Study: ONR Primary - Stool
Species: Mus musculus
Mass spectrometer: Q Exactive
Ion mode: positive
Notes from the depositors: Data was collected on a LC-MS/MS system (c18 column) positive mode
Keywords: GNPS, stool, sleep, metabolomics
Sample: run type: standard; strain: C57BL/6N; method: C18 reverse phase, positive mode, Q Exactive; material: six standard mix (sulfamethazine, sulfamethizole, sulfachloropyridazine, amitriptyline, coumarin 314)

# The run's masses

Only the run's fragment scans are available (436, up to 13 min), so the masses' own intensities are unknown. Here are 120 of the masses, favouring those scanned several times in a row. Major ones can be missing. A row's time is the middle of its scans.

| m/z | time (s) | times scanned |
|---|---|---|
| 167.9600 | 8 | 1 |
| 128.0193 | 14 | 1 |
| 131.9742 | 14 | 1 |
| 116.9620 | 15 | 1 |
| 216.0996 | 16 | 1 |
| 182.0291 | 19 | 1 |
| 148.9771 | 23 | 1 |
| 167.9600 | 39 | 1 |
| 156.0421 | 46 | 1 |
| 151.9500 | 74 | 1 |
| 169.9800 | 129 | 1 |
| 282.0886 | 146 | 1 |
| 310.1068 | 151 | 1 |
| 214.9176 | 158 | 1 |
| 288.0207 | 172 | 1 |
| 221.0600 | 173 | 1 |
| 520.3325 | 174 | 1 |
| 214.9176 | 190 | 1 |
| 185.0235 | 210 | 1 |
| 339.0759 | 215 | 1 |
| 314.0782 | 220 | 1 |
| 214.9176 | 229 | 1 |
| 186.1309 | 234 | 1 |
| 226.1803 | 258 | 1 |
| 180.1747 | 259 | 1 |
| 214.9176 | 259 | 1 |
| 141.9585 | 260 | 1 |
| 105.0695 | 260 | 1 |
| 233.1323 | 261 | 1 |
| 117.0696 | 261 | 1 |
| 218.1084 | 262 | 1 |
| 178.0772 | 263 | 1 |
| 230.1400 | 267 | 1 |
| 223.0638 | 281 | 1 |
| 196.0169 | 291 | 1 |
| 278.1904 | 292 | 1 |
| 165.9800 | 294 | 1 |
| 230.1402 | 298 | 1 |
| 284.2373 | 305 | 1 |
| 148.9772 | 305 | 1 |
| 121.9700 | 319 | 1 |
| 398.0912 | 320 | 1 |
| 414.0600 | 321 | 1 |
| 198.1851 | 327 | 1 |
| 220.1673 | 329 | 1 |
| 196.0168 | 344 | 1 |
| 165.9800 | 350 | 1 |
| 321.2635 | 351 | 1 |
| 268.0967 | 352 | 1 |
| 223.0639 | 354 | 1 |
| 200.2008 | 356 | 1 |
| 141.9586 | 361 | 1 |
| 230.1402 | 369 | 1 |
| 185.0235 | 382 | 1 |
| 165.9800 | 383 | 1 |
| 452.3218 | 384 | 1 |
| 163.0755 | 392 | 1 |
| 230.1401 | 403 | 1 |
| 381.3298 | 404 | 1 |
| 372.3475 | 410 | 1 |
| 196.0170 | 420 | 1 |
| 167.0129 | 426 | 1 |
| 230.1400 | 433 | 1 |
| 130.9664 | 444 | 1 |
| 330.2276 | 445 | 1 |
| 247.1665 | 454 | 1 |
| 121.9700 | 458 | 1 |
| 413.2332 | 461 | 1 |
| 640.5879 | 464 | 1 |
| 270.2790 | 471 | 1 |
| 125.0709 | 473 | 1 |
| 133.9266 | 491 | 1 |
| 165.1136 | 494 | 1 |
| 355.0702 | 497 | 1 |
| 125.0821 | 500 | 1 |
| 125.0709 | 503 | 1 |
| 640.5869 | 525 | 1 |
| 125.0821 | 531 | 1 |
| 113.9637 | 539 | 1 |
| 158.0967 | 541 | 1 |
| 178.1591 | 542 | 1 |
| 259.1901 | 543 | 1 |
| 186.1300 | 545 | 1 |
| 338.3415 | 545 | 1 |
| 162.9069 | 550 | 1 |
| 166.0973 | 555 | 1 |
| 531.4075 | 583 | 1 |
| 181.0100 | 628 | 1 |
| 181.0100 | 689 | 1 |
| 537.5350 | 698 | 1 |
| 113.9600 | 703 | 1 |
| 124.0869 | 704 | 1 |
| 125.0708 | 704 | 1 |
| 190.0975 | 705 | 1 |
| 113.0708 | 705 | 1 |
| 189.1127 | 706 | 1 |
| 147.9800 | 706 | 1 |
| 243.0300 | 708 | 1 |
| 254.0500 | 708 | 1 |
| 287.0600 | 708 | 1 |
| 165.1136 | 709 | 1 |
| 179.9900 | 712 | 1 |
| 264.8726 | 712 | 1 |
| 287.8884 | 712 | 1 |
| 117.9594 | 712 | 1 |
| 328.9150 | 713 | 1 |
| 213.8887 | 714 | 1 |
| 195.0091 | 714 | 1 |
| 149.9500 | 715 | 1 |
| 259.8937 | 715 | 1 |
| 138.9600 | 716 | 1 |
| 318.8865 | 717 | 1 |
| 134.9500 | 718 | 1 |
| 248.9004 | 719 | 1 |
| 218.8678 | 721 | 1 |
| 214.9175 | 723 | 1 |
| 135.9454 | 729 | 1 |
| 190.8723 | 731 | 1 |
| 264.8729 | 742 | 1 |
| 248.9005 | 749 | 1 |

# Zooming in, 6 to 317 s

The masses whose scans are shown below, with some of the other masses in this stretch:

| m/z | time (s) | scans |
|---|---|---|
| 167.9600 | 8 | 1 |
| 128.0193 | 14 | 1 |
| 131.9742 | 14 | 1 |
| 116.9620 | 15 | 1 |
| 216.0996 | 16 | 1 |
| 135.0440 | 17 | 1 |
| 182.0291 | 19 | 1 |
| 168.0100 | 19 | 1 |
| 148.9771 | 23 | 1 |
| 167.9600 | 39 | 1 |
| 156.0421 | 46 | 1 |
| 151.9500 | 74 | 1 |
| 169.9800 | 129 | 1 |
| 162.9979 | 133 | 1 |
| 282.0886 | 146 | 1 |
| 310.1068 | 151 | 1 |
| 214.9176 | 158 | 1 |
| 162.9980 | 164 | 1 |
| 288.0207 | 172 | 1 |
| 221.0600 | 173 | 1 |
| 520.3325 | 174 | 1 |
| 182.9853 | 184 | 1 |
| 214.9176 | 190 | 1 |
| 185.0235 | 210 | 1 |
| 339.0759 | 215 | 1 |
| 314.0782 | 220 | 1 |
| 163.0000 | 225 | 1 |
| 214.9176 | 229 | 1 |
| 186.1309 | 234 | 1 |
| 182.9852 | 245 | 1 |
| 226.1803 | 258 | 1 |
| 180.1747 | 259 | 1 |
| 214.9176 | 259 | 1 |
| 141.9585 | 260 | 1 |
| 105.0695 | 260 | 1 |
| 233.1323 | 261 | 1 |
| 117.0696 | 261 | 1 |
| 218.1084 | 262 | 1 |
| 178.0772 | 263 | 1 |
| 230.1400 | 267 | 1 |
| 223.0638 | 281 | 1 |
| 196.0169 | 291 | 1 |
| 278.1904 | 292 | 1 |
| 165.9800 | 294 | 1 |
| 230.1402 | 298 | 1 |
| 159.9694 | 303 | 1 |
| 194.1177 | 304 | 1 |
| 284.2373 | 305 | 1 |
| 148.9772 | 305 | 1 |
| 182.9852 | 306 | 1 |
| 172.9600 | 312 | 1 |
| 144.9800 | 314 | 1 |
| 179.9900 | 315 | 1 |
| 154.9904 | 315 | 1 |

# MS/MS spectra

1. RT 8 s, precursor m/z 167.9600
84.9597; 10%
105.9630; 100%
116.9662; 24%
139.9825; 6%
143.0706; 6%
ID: Likely inorganic or metal-containing ion.

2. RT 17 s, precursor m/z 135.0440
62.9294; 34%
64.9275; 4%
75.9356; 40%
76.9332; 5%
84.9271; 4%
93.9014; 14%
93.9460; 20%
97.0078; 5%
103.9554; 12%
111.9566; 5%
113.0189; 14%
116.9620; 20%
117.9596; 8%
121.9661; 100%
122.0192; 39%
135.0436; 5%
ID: Best ion formula, uncertain: C8H7O2+. Another ion of the same compound would help confirm this. Some main peaks are unassigned, so the spectrum may be mixed.

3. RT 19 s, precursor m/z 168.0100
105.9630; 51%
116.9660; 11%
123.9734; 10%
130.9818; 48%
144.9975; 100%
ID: Likely inorganic or metal-containing ion.

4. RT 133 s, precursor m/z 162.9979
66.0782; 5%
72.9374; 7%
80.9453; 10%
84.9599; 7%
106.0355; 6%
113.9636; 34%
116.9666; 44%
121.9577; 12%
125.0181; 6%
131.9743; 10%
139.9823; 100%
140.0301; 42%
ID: Likely inorganic or metal-containing ion.

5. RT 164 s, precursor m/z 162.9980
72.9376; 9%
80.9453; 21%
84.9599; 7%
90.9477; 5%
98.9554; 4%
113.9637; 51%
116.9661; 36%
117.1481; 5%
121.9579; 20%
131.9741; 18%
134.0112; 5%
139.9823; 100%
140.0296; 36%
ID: Likely inorganic or metal-containing ion.

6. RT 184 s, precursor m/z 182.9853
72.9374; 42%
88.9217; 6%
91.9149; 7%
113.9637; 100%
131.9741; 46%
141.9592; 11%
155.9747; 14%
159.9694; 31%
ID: Likely inorganic or metal-containing ion.

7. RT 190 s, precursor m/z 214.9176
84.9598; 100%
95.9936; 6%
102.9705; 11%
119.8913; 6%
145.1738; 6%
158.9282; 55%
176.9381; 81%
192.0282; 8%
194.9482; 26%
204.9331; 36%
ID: Likely inorganic or metal-containing ion.

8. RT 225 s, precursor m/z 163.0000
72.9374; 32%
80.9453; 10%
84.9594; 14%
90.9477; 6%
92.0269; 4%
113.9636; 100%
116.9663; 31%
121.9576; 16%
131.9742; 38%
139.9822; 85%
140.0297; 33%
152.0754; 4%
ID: Likely inorganic or metal-containing ion.

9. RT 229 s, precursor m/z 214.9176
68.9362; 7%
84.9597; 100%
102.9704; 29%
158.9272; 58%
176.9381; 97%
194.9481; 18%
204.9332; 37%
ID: Likely inorganic or metal-containing ion.

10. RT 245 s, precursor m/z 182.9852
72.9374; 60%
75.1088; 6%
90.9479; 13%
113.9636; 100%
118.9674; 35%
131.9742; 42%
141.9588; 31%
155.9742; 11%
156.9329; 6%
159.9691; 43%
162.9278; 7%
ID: Likely inorganic or metal-containing ion.

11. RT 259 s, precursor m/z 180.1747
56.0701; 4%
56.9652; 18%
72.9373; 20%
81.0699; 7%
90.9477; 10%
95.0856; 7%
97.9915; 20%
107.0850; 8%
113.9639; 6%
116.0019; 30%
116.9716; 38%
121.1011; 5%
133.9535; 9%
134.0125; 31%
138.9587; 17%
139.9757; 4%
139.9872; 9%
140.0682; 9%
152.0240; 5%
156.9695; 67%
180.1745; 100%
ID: Ion formula C12H22N+; adduct and structure open. May be an in-source fragment. Some main peaks are unassigned, so the spectrum may be mixed.

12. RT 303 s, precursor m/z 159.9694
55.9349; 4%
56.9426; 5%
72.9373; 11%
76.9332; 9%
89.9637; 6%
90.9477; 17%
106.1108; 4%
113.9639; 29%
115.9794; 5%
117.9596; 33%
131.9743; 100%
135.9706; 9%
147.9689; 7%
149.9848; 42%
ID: Likely inorganic or metal-containing ion.

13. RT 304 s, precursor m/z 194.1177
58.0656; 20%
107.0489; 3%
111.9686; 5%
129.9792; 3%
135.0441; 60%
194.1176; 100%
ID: [M]+ of C11H16NO2; best candidate, uncertain: (4-carboxyphenyl)methyl-trimethylazanium, C[N+](C)(C)Cc1ccc(C(=O)O)cc1.
Ranked candidates for C11H16NO2 [M]+:
(4-carboxyphenyl)methyl-trimethylazanium, C[N+](C)(C)Cc1ccc(C(=O)O)cc1: 0.58
(3-carboxyphenyl)methyl-trimethylazanium, C[N+](C)(C)Cc1cccc(C(=O)O)c1: 0.06
none of these: 0.36
Fragment ions:
m/z 194.1176 precursor
m/z 135.0441 C8H7O2+ (loss of C3H9N)
m/z 107.0489 C7H7O+ (loss of C4H9NO)
m/z 58.0656 C3H8N+

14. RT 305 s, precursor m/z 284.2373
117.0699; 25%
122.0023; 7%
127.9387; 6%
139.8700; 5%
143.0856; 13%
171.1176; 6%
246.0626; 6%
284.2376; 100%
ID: Best ion formula, uncertain: C20H30N+.
Fragment ions:
m/z 284.2376 precursor
m/z 171.1176 C13H15+
m/z 143.0856 C11H11+
m/z 117.0699 C9H9+

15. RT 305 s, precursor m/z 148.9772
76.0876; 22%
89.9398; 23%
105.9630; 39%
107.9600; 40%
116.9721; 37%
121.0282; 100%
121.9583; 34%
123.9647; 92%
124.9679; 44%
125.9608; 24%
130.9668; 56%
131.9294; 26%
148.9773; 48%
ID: Likely inorganic or metal-containing ion.

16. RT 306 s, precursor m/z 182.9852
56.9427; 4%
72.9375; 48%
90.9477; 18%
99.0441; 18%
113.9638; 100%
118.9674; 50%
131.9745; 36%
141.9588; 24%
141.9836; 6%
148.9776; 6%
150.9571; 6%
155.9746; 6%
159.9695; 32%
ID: Likely inorganic or metal-containing ion.

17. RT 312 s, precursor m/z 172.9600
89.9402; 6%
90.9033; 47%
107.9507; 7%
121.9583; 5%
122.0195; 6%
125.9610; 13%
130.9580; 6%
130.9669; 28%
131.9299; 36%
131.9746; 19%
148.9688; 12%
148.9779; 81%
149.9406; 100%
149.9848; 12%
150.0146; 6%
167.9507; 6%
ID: Likely inorganic or metal-containing ion.

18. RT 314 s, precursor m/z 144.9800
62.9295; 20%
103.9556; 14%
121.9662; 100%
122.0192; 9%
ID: Likely inorganic or metal-containing ion.

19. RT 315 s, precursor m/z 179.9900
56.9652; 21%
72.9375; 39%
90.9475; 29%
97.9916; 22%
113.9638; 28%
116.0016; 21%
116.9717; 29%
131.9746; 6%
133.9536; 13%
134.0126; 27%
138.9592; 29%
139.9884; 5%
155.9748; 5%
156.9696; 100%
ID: Likely inorganic or metal-containing ion.

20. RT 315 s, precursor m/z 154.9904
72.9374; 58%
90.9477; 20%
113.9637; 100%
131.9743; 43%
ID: Likely inorganic or metal-containing ion.

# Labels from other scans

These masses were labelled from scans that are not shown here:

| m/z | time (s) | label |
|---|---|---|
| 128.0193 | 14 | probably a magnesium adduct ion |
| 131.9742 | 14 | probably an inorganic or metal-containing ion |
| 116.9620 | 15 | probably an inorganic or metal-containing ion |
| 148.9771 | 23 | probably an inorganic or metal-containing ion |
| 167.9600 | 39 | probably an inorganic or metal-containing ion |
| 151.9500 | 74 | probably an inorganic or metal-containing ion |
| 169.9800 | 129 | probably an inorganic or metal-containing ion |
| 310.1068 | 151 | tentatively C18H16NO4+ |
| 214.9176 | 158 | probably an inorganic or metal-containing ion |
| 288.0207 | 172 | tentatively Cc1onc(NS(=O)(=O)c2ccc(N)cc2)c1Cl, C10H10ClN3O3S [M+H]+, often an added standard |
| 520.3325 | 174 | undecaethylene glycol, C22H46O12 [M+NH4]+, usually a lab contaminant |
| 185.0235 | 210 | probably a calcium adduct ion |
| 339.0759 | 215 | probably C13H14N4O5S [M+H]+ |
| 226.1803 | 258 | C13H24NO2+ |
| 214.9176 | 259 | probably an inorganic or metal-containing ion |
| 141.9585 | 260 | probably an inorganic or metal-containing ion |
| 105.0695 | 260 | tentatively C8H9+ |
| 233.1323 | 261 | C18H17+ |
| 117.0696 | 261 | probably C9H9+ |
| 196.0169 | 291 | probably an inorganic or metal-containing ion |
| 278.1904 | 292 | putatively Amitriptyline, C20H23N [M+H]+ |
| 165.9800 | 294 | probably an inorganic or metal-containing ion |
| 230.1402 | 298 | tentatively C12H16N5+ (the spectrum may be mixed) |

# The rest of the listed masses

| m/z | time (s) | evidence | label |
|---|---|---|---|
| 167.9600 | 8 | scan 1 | probably an inorganic or metal-containing ion |
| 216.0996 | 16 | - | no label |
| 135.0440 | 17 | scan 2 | tentatively C8H7O2+ (the spectrum may be mixed) |
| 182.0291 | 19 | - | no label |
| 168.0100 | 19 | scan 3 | probably an inorganic or metal-containing ion |
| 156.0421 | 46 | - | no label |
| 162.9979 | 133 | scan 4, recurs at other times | probably an inorganic or metal-containing ion (perhaps background, or a peak's tail) |
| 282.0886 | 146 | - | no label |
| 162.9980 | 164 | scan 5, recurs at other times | probably an inorganic or metal-containing ion (perhaps background, or a peak's tail) |
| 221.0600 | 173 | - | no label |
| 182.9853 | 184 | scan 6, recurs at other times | probably an inorganic or metal-containing ion (perhaps background, or a peak's tail) |
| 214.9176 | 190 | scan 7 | probably an inorganic or metal-containing ion |
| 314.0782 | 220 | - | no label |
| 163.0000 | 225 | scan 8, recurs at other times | probably an inorganic or metal-containing ion (perhaps background, or a peak's tail) |
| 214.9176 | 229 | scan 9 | probably an inorganic or metal-containing ion |
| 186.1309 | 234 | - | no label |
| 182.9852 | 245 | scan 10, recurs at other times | probably an inorganic or metal-containing ion (perhaps background, or a peak's tail) |
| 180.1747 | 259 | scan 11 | probably C12H22N+ (the spectrum may be mixed) |
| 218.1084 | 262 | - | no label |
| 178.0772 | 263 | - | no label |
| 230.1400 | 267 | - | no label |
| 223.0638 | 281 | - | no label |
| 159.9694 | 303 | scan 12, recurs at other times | probably an inorganic or metal-containing ion (perhaps background, or a peak's tail) |
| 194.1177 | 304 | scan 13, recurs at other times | tentatively (4-carboxyphenyl)methyl-trimethylazanium, C11H16NO2 [M]+, usually a lab contaminant (perhaps background, or a peak's tail) |
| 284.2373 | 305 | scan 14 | tentatively C20H30N+ |
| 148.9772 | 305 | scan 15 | probably an inorganic or metal-containing ion |
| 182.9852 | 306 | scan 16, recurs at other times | probably an inorganic or metal-containing ion (perhaps background, or a peak's tail) |
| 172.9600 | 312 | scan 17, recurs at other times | probably an inorganic or metal-containing ion (perhaps background, or a peak's tail) |
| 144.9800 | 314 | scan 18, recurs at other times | probably an inorganic or metal-containing ion (perhaps background, or a peak's tail) |
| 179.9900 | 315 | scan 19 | probably an inorganic or metal-containing ion |
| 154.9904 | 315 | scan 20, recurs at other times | probably an inorganic or metal-containing ion (perhaps background, or a peak's tail) |